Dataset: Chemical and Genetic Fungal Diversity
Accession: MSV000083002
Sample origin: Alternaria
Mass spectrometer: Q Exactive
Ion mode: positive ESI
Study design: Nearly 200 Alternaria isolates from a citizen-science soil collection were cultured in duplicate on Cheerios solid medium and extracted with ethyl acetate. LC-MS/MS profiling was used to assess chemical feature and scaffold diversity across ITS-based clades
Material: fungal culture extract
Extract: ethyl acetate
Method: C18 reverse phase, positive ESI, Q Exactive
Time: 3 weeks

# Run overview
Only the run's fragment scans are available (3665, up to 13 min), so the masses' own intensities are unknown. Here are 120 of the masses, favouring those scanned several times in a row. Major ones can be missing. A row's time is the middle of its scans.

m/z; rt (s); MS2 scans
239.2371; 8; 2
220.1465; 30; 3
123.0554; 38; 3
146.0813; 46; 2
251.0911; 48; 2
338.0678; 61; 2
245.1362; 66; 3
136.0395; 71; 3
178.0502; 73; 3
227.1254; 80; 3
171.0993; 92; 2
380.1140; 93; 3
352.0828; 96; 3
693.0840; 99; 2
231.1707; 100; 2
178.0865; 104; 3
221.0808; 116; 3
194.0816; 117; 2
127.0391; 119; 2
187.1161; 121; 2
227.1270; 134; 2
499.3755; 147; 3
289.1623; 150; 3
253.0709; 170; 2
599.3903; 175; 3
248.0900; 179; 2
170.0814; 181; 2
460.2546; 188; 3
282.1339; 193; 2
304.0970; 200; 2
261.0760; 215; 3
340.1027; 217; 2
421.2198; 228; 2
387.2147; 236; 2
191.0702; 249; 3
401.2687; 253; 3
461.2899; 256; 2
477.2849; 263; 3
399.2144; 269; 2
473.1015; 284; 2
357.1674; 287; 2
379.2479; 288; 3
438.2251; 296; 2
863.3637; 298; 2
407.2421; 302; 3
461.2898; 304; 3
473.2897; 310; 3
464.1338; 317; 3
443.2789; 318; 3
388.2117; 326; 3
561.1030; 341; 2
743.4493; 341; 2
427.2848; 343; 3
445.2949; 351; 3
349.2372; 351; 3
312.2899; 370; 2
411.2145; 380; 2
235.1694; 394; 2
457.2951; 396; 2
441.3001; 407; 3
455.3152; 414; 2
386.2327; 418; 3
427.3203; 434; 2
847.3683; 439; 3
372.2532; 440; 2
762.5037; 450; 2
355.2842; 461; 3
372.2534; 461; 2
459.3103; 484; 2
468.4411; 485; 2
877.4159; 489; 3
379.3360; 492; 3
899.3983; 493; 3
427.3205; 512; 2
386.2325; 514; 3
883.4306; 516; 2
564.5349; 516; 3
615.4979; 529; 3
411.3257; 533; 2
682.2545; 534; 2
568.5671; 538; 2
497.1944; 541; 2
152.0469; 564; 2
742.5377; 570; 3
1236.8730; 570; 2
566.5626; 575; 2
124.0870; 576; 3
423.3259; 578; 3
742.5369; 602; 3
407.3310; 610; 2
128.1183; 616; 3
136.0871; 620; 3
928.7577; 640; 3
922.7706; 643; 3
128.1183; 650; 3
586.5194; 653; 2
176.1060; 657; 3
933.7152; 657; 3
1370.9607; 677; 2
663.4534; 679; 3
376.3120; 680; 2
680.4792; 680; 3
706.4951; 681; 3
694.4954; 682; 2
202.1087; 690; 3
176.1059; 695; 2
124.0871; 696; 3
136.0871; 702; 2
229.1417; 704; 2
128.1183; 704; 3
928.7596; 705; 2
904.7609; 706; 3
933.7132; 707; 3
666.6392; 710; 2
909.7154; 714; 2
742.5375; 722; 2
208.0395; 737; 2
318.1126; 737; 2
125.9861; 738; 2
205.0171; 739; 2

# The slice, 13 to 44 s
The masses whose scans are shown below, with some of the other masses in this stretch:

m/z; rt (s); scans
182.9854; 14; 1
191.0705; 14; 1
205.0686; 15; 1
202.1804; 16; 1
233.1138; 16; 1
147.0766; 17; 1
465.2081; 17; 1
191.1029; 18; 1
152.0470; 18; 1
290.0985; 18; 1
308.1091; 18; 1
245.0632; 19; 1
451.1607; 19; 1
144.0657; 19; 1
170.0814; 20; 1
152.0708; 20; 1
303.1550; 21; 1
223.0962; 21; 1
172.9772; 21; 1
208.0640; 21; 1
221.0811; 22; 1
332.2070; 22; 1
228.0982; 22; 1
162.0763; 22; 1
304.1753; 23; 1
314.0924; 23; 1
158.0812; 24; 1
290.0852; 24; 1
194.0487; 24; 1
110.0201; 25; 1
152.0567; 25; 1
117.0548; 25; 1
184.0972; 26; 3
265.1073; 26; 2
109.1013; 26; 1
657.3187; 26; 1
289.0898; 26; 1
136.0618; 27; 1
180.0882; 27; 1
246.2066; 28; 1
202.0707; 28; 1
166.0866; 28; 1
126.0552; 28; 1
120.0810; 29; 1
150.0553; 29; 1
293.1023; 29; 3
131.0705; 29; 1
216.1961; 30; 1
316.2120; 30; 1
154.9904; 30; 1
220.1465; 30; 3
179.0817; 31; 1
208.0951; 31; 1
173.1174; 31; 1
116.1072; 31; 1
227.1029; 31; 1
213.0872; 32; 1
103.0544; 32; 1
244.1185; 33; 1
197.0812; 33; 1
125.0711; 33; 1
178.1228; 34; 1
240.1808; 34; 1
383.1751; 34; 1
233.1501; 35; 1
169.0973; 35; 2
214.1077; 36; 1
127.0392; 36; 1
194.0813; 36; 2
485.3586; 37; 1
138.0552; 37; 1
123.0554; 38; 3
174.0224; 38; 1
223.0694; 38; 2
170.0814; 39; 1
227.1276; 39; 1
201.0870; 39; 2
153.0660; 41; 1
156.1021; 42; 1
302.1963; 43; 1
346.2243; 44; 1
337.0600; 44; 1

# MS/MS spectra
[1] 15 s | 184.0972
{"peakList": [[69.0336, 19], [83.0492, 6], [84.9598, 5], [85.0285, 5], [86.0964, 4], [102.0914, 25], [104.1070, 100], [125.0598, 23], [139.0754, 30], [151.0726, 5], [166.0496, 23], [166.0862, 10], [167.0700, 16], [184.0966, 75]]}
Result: Ion formula C9H14NO3+; adduct and structure open.

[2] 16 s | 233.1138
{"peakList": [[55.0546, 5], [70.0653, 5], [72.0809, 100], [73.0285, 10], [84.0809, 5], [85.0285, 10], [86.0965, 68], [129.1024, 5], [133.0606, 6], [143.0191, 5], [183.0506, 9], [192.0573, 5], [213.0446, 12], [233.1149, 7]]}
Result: Ion C9H17N2O5+, likely [M+H]+ of C9H16N2O5; structure open. Confidence 0.95.
Fragment ions: m/z 233.1149 precursor | m/z 133.0606 C4H9N2O3+ | m/z 129.1024 C6H13N2O+ | m/z 86.0965 C5H12N+ | m/z 85.0285 C4H5O2+ | m/z 84.0809 C5H10N+ | m/z 73.0285 C3H5O2+ | m/z 72.0809 C4H10N+ | m/z 70.0653 C4H8N+ | m/z 55.0546 C4H7+

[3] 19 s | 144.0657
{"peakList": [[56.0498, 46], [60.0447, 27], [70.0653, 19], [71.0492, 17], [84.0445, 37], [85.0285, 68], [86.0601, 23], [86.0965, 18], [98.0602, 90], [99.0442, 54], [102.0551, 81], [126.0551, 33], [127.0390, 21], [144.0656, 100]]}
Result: Ion formula C6H10NO3+; adduct and structure open. Possibly formed in the source. Confidence 0.99.
Fragment ions: m/z 144.0656 precursor | m/z 127.0390 C6H7O3+ | m/z 126.0551 C6H8NO2+ | m/z 102.0551 C4H8NO2+ | m/z 99.0442 C5H7O2+ | m/z 98.0602 C5H8NO+ | m/z 86.0601 C4H8NO+ | m/z 85.0285 C4H5O2+ | m/z 84.0445 C4H6NO+ | m/z 71.0492 C4H7O+ | m/z 70.0653 C4H8N+ | m/z 60.0447 C2H6NO+ | m/z 56.0498 C3H6N+

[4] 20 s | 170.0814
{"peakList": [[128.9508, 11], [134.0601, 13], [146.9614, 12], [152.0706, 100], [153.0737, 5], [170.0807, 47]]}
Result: Ion C8H12NO3+, likely [M+H]+ of C8H11NO3; structure open. Confidence 0.86.
Possible structures for C8H11NO3 [M+H]+ (probability): Norepinephrine, NCC(O)c1ccc(O)c(O)c1 0.35 | pyridoxine, Cc1ncc(CO)c(CO)c1O 0.05 | other 0.60
Fragment ions: m/z 170.0807 precursor | m/z 152.0706 C8H10NO2+ | m/z 134.0601 C8H8NO+

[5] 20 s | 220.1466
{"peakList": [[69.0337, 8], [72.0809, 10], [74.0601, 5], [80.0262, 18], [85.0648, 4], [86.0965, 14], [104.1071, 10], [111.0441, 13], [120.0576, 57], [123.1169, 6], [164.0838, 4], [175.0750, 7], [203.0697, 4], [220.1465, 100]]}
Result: Ion C11H23ClNO+, likely [M+H]+ of C11H22ClNO; structure open. Confidence 0.83.
Possible structures for C11H22ClNO [M+H]+ (probability): CC1(C)CC(O)CC(C)(C)N1CCCl (in silico) 0.17 | other 0.83
Fragment ions: m/z 220.1465 precursor | m/z 164.0838 C7H15ClNO+ | m/z 123.1169 C9H15+ | m/z 120.0576 C5H11ClN+ | m/z 104.1071 C5H14NO+ | m/z 86.0965 C5H12N+ | m/z 85.0648 C5H9O+ | m/z 80.0262 C2H7ClN+ | m/z 74.0601 C3H8NO+ | m/z 72.0809 C4H10N+ | m/z 69.0337 C4H5O+

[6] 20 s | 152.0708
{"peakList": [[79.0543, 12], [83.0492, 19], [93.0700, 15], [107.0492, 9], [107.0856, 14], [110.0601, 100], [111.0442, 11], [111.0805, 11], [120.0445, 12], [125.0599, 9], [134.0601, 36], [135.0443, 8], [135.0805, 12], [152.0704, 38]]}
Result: Ion formula C8H10NO2+; adduct and structure open. Confidence 1.00.
Fragment ions: m/z 152.0704 precursor | m/z 135.0443 C8H7O2+ | m/z 134.0601 C8H8NO+ | m/z 125.0599 C7H9O2+ | m/z 120.0445 C7H6NO+ | m/z 111.0442 C6H7O2+ | m/z 110.0601 C6H8NO+ | m/z 107.0492 C7H7O+ | m/z 93.0700 C7H9+ | m/z 83.0492 C5H7O+ | m/z 79.0543 C6H7+

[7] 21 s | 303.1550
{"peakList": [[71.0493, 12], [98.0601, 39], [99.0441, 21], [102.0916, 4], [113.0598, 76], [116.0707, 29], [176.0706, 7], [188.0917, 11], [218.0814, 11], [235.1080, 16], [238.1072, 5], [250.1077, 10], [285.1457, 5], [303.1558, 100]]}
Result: Ion formula C13H23N2O6+; adduct and structure open. Confidence 0.97.
Fragment ions: m/z 303.1558 precursor | m/z 285.1457 C13H21N2O5+ | m/z 250.1077 C13H16NO4+ | m/z 238.1072 C12H16NO4+ | m/z 235.1080 C12H15N2O3+ | m/z 218.0814 C12H12NO3+ | m/z 188.0917 C8H14NO4+ | m/z 176.0706 C10H10NO2+ | m/z 116.0707 C5H10NO2+ | m/z 113.0598 C6H9O2+ | m/z 102.0916 C5H12NO+ | m/z 99.0441 C5H7O2+ | m/z 98.0601 C5H8NO+ | m/z 71.0493 C4H7O+

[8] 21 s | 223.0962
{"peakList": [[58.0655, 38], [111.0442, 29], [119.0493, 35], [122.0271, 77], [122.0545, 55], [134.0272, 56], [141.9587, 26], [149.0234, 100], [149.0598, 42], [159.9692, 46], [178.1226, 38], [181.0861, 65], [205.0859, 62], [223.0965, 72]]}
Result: Ion C12H15O4+, likely [M+H]+ of C12H14O4; structure open. Confidence 0.93.
Fragment ions: m/z 223.0965 precursor | m/z 205.0859 C12H13O3+ | m/z 181.0861 C10H13O3+ | m/z 149.0598 C9H9O2+ | m/z 149.0234 C8H5O3+ | m/z 119.0493 C8H7O+ | m/z 111.0442 C6H7O2+

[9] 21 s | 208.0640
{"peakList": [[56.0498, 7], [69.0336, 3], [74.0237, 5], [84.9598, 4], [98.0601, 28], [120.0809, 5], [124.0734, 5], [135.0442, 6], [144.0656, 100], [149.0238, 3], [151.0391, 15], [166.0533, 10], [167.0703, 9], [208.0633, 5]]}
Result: Ion C7H14NO4S+, likely [M+H]+ of C7H13NO4S; structure open. Confidence 0.97.
Possible structures for C7H13NO4S [M+H]+ (probability): N-Acetylmethionine sulfoxide, CC(=O)NC(CCS(C)=O)C(=O)O 0.46 | other 0.54
Fragment ions: m/z 208.0633 precursor | m/z 166.0533 C5H12NO3S+ | m/z 144.0656 C6H10NO3+ | m/z 98.0601 C5H8NO+ | m/z 74.0237 C2H4NO2+ | m/z 56.0498 C3H6N+

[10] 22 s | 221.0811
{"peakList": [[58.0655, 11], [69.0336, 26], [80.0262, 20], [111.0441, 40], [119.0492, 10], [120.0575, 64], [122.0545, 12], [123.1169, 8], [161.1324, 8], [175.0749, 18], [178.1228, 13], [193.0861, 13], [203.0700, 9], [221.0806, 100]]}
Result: Ion formula C12H13O4+; adduct and structure open. Confidence 0.99.
Fragment ions: m/z 221.0806 precursor | m/z 203.0700 C12H11O3+ | m/z 193.0861 C11H13O3+ | m/z 175.0749 C11H11O2+ | m/z 120.0575 C8H8O+• | m/z 119.0492 C8H7O+ | m/z 111.0441 C6H7O2+ | m/z 80.0262 C5H4O+• | m/z 69.0336 C4H5O+

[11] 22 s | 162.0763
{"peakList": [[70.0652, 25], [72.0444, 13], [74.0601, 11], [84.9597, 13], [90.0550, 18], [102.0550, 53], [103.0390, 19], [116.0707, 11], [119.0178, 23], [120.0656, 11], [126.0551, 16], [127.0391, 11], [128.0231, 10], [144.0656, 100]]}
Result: Ion C6H12NO4+, likely [M+H]+ of C6H11NO4; structure open. Confidence 0.89.
Fragment ions: m/z 144.0656 C6H10NO3+ | m/z 127.0391 C6H7O3+ | m/z 126.0551 C6H8NO2+ | m/z 120.0656 C4H10NO3+ | m/z 116.0707 C5H10NO2+ | m/z 103.0390 C4H7O3+ | m/z 102.0550 C4H8NO2+ | m/z 90.0550 C3H8NO2+ | m/z 74.0601 C3H8NO+ | m/z 72.0444 C3H6NO+ | m/z 70.0652 C4H8N+

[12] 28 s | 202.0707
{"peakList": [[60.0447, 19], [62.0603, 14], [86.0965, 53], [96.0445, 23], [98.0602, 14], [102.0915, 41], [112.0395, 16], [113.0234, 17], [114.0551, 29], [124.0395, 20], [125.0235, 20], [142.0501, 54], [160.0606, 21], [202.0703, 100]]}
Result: Best ion formula, uncertain: C8H12NO5+. Confidence 0.79.
Fragment ions: m/z 202.0703 precursor | m/z 160.0606 C6H10NO4+ | m/z 142.0501 C6H8NO3+ | m/z 125.0235 C6H5O3+ | m/z 124.0395 C6H6NO2+ | m/z 114.0551 C5H8NO2+ | m/z 113.0234 C5H5O3+ | m/z 112.0395 C5H6NO2+ | m/z 102.0915 C5H12NO+ | m/z 98.0602 C5H8NO+ | m/z 96.0445 C5H6NO+ | m/z 86.0965 C5H12N+ | m/z 62.0603 C2H8NO+ | m/z 60.0447 C2H6NO+

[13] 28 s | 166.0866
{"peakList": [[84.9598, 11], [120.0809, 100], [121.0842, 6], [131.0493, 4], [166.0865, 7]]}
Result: Ion formula C9H12NO2+; adduct and structure open. Confidence 1.00. Class: Carboxylic acids and derivatives.
Fragment ions: m/z 166.0865 precursor | m/z 120.0809 C8H10N+

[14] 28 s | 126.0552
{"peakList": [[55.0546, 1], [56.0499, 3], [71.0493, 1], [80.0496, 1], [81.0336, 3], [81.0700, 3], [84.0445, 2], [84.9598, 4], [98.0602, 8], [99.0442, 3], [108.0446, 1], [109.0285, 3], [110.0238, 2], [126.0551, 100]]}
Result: Ion formula C6H8NO2+; adduct and structure open. Confidence 0.98.
Fragment ions: m/z 126.0551 precursor | m/z 110.0238 C5H4NO2+ | m/z 109.0285 C6H5O2+ | m/z 108.0446 C6H6NO+ | m/z 99.0442 C5H7O2+ | m/z 98.0602 C5H8NO+ | m/z 84.0445 C4H6NO+ | m/z 81.0336 C5H5O+ | m/z 80.0496 C5H6N+ | m/z 71.0493 C4H7O+ | m/z 56.0499 C3H6N+ | m/z 55.0546 C4H7+

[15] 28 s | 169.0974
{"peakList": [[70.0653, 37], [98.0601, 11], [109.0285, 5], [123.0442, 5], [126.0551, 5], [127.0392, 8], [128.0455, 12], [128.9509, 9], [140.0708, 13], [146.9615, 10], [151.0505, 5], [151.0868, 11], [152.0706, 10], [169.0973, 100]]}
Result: Ion C8H13N2O2+, likely [M+H]+ of C8H12N2O2; structure open. Confidence 0.80.
Possible structures for C8H12N2O2 [M+H]+ (probability): Cyclo(-Ala-Pro), CC1N=C(O)C2CCCN2C1=O 0.19 | 2-oxa-5,9-diazatricyclo[6.3.0.01,5]undecan-6-one, O=C1CC2NCCC23OCCN13 0.04 | other 0.77
Fragment ions: m/z 169.0973 precursor | m/z 152.0706 C8H10NO2+ | m/z 151.0868 C8H11N2O+ | m/z 140.0708 C7H10NO2+ | m/z 126.0551 C6H8NO2+ | m/z 123.0442 C7H7O2+ | m/z 109.0285 C6H5O2+ | m/z 98.0601 C5H8NO+ | m/z 70.0653 C4H8N+

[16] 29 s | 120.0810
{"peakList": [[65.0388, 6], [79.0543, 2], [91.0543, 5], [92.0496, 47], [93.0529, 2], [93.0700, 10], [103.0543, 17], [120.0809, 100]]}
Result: Ion formula C8H10N+; adduct and structure open. Possibly formed in the source. Confidence 1.00.
Fragment ions: m/z 120.0809 precursor | m/z 103.0543 C8H7+ | m/z 93.0700 C7H9+ | m/z 92.0496 C6H6N+ | m/z 91.0543 C7H7+ | m/z 79.0543 C6H7+ | m/z 65.0388 C5H5+

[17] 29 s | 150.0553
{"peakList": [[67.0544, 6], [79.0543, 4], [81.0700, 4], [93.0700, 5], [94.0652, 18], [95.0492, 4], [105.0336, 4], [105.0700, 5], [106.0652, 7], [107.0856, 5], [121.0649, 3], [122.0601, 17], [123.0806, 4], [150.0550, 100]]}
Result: Ion formula C8H8NO2+; adduct and structure open. Confidence 0.91.
Fragment ions: m/z 150.0550 precursor | m/z 122.0601 C7H8NO+ | m/z 106.0652 C7H8N+ | m/z 105.0336 C7H5O+ | m/z 95.0492 C6H7O+ | m/z 94.0652 C6H8N+ | m/z 79.0543 C6H7+ | m/z 67.0544 C5H7+

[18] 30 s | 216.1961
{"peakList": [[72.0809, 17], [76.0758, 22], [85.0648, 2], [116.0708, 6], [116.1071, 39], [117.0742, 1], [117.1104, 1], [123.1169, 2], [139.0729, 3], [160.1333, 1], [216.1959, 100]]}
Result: Ion C12H26NO2+, likely [M+H]+ of C12H25NO2; structure open. Confidence 0.95.
Fragment ions: m/z 216.1959 precursor | m/z 123.1169 C9H15+ | m/z 116.1071 C6H14NO+ | m/z 116.0708 C5H10NO2+ | m/z 85.0648 C5H9O+ | m/z 76.0758 C3H10NO+ | m/z 72.0809 C4H10N+

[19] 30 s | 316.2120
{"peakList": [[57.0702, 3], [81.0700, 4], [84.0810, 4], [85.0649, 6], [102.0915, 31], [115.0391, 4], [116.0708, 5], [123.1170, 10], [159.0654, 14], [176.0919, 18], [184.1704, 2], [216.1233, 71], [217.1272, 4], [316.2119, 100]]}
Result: [M+H]+ of C16H29NO5; best candidate, uncertain: COC(=O)CCC(=O)OCCN1C(C)(C)CC(O)CC1(C)C. Confidence 0.64.
Possible structures for C16H29NO5 [M+H]+ (probability): COC(=O)CCC(=O)OCCN1C(C)(C)CC(O)CC1(C)C 0.64 | C=C(CC(=O)OC)OOCCN1C(C)(C)CC(O)CC1(C)C 0.06 | COC(=O)CCC(=O)OCCN1C(C)(C)CCC(O)C1(C)C 0.03 | other 0.27
Fragment ions: m/z 316.2119 precursor | m/z 216.1233 C10H18NO4+ | m/z 176.0919 C7H14NO4+ | m/z 159.0654 C7H11O4+ | m/z 123.1170 C9H15+ | m/z 116.0708 C5H10NO2+ | m/z 115.0391 C5H7O3+ | m/z 102.0915 C5H12NO+ | m/z 85.0649 C5H9O+ | m/z 84.0810 C5H10N+ | m/z 81.0700 C6H9+

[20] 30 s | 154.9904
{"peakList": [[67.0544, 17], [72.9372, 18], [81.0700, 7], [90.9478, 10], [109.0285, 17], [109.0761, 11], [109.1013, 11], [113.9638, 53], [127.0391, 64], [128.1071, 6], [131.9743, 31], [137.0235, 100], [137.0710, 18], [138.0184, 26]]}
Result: Probably not a sample metabolite as such: iron adduct ion, FeC4H7N2O+. Confidence 0.93.

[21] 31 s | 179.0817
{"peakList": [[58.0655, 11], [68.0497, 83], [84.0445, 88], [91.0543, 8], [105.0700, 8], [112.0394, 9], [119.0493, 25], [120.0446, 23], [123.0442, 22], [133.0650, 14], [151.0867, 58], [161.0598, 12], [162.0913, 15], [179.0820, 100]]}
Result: Best ion formula, uncertain: C9H11N2O2+. Confidence 0.84.
Fragment ions: m/z 179.0820 precursor | m/z 151.0867 C8H11N2O+ | m/z 123.0442 C7H7O2+ | m/z 120.0446 C7H6NO+ | m/z 119.0493 C8H7O+ | m/z 112.0394 C5H6NO2+ | m/z 105.0700 C8H9+ | m/z 91.0543 C7H7+ | m/z 84.0445 C4H6NO+ | m/z 68.0497 C4H6N+ | m/z 58.0655 C3H8N+

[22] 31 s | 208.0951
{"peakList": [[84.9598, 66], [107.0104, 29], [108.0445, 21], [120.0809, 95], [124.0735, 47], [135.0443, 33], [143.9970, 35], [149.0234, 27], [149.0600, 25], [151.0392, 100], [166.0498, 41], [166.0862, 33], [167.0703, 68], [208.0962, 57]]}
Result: By mass alone: 120.0809 C8H10N+, 108.0445 C6H6NO+. Possible markers: 120.0809 (phenylalanine immonium). No confident formula. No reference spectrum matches.

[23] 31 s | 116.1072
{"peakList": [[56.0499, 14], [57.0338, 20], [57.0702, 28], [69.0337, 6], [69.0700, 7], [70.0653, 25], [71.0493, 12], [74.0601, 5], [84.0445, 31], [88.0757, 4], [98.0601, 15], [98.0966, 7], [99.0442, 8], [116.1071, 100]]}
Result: Ion formula C6H14NO+; adduct and structure open. Possibly formed in the source. Confidence 1.00.
Fragment ions: m/z 116.1071 precursor | m/z 98.0966 C6H12N+ | m/z 88.0757 C4H10NO+ | m/z 74.0601 C3H8NO+ | m/z 71.0493 C4H7O+ | m/z 70.0653 C4H8N+ | m/z 69.0700 C5H9+ | m/z 57.0702 C4H9+ | m/z 57.0338 C3H5O+ | m/z 56.0499 C3H6N+

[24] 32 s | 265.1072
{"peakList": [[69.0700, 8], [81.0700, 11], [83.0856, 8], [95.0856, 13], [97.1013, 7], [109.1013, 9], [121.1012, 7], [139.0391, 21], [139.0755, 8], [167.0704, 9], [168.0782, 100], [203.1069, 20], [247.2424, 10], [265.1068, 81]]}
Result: Ion formula C14H17O5+; adduct and structure open. Confidence 1.00.
Fragment ions: m/z 265.1068 precursor | m/z 203.1069 C13H15O2+ | m/z 168.0782 C9H12O3+• | m/z 167.0704 C9H11O3+ | m/z 139.0755 C8H11O2+ | m/z 139.0391 C7H7O3+ | m/z 109.1013 C8H13+ | m/z 97.1013 C7H13+ | m/z 95.0856 C7H11+ | m/z 83.0856 C6H11+ | m/z 81.0700 C6H9+ | m/z 69.0700 C5H9+

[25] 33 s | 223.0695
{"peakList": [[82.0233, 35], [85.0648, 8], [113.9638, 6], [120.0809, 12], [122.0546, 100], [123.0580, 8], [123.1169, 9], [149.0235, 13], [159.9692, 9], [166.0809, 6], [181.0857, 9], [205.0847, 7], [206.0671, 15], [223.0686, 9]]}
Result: Ion formula C8H12N2NaO4+; adduct and structure open. This ion alone may not settle the call.

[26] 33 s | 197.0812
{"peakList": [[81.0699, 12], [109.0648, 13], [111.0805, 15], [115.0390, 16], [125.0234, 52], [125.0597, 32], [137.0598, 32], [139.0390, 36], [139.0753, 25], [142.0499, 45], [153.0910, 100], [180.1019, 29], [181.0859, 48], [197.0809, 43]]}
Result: Ion formula C10H13O4+; adduct and structure open. Confidence 0.99.
Fragment ions: m/z 197.0809 precursor | m/z 153.0910 C9H13O2+ | m/z 139.0753 C8H11O2+ | m/z 139.0390 C7H7O3+ | m/z 137.0598 C8H9O2+ | m/z 125.0597 C7H9O2+ | m/z 125.0234 C6H5O3+ | m/z 115.0390 C5H7O3+ | m/z 111.0805 C7H11O+ | m/z 109.0648 C7H9O+ | m/z 81.0699 C6H9+

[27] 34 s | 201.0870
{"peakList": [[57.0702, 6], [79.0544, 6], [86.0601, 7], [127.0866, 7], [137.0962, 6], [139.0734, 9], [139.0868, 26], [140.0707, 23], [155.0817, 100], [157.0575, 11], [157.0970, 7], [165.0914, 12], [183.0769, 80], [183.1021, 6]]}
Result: Ion C8H13N2O4+, likely [M+H]+ of C8H12N2O4; structure open. Confidence 0.76.
Fragment ions: m/z 183.0769 C8H11N2O3+ | m/z 157.0970 C7H13N2O2+ | m/z 155.0817 C7H11N2O2+ | m/z 140.0707 C7H10NO2+ | m/z 139.0868 C7H11N2O+ | m/z 127.0866 C6H11N2O+ | m/z 86.0601 C4H8NO+ | m/z 79.0544 C6H7+ | m/z 57.0702 C4H9+

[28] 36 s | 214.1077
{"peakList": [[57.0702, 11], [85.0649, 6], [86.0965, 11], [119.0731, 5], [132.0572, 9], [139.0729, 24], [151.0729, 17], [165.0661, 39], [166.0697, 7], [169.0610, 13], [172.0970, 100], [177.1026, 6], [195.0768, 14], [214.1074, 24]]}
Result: Ion C10H16NO4+, likely [M+H]+ of C10H15NO4; structure open. Confidence 0.83.
Fragment ions: m/z 214.1074 precursor | m/z 172.0970 C8H14NO3+ | m/z 86.0965 C5H12N+ | m/z 85.0649 C5H9O+ | m/z 57.0702 C4H9+

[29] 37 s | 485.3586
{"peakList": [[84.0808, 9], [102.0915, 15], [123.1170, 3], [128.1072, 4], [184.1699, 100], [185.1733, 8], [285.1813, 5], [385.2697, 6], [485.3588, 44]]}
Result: Best ion formula, uncertain: C26H49N2O6+. Confidence 0.50.
Possible structures for C26H48N2O6 [M+H]+ (probability): CC1(C)CC(O)CC(C)(C)N1CCOC(=O)CCC(=O)OCCN1C(C)(C)CC(O)CC1(C)C (in silico) 0.16 | other 0.84
Fragment ions: m/z 485.3588 precursor | m/z 385.2697 C20H37N2O5+ | m/z 285.1813 C14H25N2O4+ | m/z 184.1699 C11H22NO+ | m/z 128.1072 C7H14NO+ | m/z 102.0915 C5H12NO+ | m/z 84.0808 C5H10N+

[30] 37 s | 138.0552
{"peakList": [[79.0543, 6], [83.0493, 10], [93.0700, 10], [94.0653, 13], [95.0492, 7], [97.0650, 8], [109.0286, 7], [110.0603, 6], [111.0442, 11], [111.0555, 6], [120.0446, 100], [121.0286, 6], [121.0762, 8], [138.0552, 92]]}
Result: Ion formula C7H8NO2+; adduct and structure open. Confidence 1.00.
Fragment ions: m/z 138.0552 precursor | m/z 121.0286 C7H5O2+ | m/z 120.0446 C7H6NO+ | m/z 111.0442 C6H7O2+ | m/z 110.0603 C6H8NO+ | m/z 109.0286 C6H5O2+ | m/z 95.0492 C6H7O+ | m/z 94.0653 C6H8N+ | m/z 83.0493 C5H7O+ | m/z 79.0543 C6H7+

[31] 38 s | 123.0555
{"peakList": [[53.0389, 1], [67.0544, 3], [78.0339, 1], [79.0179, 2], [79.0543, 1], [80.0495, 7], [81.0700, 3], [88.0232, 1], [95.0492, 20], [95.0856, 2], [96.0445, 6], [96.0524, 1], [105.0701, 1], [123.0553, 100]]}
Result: Ion formula C6H7N2O+; adduct and structure open.

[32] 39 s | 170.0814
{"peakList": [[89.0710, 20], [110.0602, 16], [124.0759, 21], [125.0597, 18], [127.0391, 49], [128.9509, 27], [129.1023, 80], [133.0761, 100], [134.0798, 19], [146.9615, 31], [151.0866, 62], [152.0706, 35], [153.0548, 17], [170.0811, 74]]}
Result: Ion formula C8H12NO3+; adduct and structure open.

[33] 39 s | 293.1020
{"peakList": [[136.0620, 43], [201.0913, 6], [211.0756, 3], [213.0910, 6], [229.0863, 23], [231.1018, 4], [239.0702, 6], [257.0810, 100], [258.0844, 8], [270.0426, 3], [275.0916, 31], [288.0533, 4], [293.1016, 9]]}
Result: Altenuene, COc1cc(O)c2c(c1)C1=CC(O)C(O)CC1(C)OC2=O; C15H16O6, [M+H]+. No standard was run. Confidence 0.91.
Possible structures for C15H16O6 [M+H]+ (probability): Altenuene, COc1cc(O)c2c(c1)C1=CC(O)C(O)CC1(C)OC2=O 0.91 | other 0.09
Fragment ions: m/z 293.1016 precursor | m/z 275.0916 C15H15O5+ | m/z 257.0810 C15H13O4+ | m/z 239.0702 C15H11O3+ | m/z 231.1018 C14H15O3+ | m/z 229.0863 C14H13O3+ | m/z 213.0910 C14H13O2+ | m/z 201.0913 C13H13O2+

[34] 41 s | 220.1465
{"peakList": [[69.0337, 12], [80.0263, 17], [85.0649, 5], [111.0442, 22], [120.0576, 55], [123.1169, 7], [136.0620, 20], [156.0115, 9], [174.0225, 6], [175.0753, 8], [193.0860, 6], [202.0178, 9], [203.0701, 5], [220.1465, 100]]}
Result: Ion C11H23ClNO+, likely [M+H]+ of C11H22ClNO; structure open. Confidence 0.82.
Possible structures for C11H22ClNO [M+H]+ (probability): CC1(C)CC(O)CC(C)(C)N1CCCl (in silico) 0.21 | other 0.79
Fragment ions: m/z 220.1465 precursor | m/z 123.1169 C9H15+ | m/z 120.0576 C5H11ClN+ | m/z 85.0649 C5H9O+ | m/z 80.0263 C2H7ClN+ | m/z 69.0337 C4H5O+

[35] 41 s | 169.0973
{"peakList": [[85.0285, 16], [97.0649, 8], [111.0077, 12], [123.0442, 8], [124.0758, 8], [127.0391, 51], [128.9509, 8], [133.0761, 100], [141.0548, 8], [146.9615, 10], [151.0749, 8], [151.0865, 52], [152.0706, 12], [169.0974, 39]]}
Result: Ion formula C8H13N2O2+; adduct and structure open. Confidence 1.00.
Fragment ions: m/z 169.0974 precursor | m/z 152.0706 C8H10NO2+ | m/z 151.0865 C8H11N2O+ | m/z 133.0761 C8H9N2+ | m/z 124.0758 C7H10NO+ | m/z 123.0442 C7H7O2+ | m/z 97.0649 C6H9O+ | m/z 85.0285 C4H5O2+

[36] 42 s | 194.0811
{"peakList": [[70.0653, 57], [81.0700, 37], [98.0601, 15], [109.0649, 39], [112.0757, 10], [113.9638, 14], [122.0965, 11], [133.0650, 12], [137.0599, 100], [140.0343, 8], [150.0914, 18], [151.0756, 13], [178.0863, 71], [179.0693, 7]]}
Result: Ion formula C10H12NO3+; adduct and structure open. Confidence 0.96.
Fragment ions: m/z 151.0756 C9H11O2+ | m/z 150.0914 C9H12NO+ | m/z 140.0343 C6H6NO3+ | m/z 137.0599 C8H9O2+ | m/z 133.0650 C9H9O+ | m/z 122.0965 C8H12N+ | m/z 112.0757 C6H10NO+ | m/z 109.0649 C7H9O+ | m/z 98.0601 C5H8NO+ | m/z 81.0700 C6H9+ | m/z 70.0653 C4H8N+

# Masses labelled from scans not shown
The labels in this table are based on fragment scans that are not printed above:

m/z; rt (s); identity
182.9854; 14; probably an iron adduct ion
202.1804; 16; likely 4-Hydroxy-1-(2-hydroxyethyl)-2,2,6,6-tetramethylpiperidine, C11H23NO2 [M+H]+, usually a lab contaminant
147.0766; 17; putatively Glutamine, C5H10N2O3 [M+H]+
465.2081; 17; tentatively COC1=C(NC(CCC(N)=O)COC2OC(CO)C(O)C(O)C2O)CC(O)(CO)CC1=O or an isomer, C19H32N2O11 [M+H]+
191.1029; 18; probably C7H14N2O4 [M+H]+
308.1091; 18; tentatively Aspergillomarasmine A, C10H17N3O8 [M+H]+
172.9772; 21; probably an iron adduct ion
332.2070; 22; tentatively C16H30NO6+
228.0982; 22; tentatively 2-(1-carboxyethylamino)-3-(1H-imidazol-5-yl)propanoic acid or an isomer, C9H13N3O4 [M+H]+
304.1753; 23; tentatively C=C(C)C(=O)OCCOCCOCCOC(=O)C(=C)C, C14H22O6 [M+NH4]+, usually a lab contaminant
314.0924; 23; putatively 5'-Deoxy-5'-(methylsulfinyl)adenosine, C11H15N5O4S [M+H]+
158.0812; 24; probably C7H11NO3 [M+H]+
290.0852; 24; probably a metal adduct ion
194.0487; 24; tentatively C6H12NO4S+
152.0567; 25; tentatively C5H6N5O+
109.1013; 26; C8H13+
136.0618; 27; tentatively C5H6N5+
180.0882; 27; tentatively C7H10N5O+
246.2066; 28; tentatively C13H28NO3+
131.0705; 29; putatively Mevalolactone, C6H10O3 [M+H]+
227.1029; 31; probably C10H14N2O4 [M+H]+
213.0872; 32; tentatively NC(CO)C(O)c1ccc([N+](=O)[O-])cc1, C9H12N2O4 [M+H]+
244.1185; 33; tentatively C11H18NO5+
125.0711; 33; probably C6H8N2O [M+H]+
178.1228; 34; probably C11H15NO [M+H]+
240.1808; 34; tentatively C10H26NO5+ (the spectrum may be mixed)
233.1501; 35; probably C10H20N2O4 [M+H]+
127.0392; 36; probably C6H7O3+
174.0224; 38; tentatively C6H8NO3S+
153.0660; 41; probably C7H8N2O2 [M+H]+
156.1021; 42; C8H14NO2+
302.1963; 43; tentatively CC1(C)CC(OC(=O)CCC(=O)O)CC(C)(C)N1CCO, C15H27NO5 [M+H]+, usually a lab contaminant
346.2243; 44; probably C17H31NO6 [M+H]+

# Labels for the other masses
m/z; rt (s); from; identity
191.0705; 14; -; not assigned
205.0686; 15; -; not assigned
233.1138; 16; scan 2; probably C9H16N2O5 [M+H]+
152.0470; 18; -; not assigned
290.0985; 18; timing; probably [M+H-H2O]+ of the molecule that gives 308.1091 (tentatively Aspergillomarasmine A)
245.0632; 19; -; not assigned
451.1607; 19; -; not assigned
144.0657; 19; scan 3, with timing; probably [M+H-H2O]+ of the molecule that gives 162.0763 (C6H11NO4)
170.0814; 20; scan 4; probably C8H11NO3 [M+H]+
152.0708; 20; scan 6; C8H10NO2+
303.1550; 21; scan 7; C13H23N2O6+
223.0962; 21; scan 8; probably C12H14O4 [M+H]+
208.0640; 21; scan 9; probably C7H13NO4S [M+H]+
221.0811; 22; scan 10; C12H13O4+
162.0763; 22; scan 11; probably C6H11NO4 [M+H]+
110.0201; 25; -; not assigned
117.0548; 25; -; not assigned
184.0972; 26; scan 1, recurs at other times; probably C9H14NO3+ (perhaps background, or a peak's tail)
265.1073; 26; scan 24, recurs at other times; C14H17O5+ (perhaps background, or a peak's tail)
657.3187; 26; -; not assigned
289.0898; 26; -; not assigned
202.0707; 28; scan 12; tentatively C8H12NO5+
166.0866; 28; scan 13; C9H12NO2+
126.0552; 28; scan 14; C6H8NO2+
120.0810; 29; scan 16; C8H10N+
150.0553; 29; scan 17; C8H8NO2+
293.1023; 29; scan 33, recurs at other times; Altenuene, C15H16O6 [M+H]+ (perhaps background, or a peak's tail)
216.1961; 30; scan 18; probably C12H25NO2 [M+H]+
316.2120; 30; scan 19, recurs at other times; tentatively COC(=O)CCC(=O)OCCN1C(C)(C)CC(O)CC1(C)C, C16H29NO5 [M+H]+, usually a lab contaminant (perhaps background, or a peak's tail)
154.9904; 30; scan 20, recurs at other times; probably an iron adduct ion (perhaps background, or a peak's tail)
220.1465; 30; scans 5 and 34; probably C11H22ClNO [M+H]+
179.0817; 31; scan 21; tentatively C9H11N2O2+
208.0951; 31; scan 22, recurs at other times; not assigned (perhaps background, or a peak's tail)
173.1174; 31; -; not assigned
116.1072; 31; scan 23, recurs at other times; C6H14NO+ (perhaps background, or a peak's tail)
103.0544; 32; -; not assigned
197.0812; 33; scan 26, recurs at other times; C10H13O4+ (perhaps background, or a peak's tail)
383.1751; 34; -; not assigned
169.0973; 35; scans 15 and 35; probably C8H12N2O2 [M+H]+
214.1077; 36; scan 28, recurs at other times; probably C10H15NO4 [M+H]+ (perhaps background, or a peak's tail)
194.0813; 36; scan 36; C10H12NO3+
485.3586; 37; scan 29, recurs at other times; tentatively C26H49N2O6+ (perhaps background, or a peak's tail)
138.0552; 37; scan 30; C7H8NO2+
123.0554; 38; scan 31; probably C6H7N2O+
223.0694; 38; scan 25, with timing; probably [M+Na]+ of the molecule that gives 201.0870 (C8H12N2O4)
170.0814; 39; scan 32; probably C8H12NO3+
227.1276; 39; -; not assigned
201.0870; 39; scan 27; probably C8H12N2O4 [M+H]+
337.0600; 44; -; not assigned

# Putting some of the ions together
- At 18 s, 2 masses probably come from one molecule, tentatively Aspergillomarasmine A (C10H17N3O8): 308.1091 [M+H]+ and 290.0985 [M+H-H2O]+.
- At 22 s, 2 masses probably come from one molecule, C6H11NO4: 162.0763 [M+H]+ and 144.0657 [M+H-H2O]+.
- At 39 s, 2 masses probably come from one molecule, C8H12N2O4: 201.0870 [M+H]+ and 223.0694 [M+Na]+.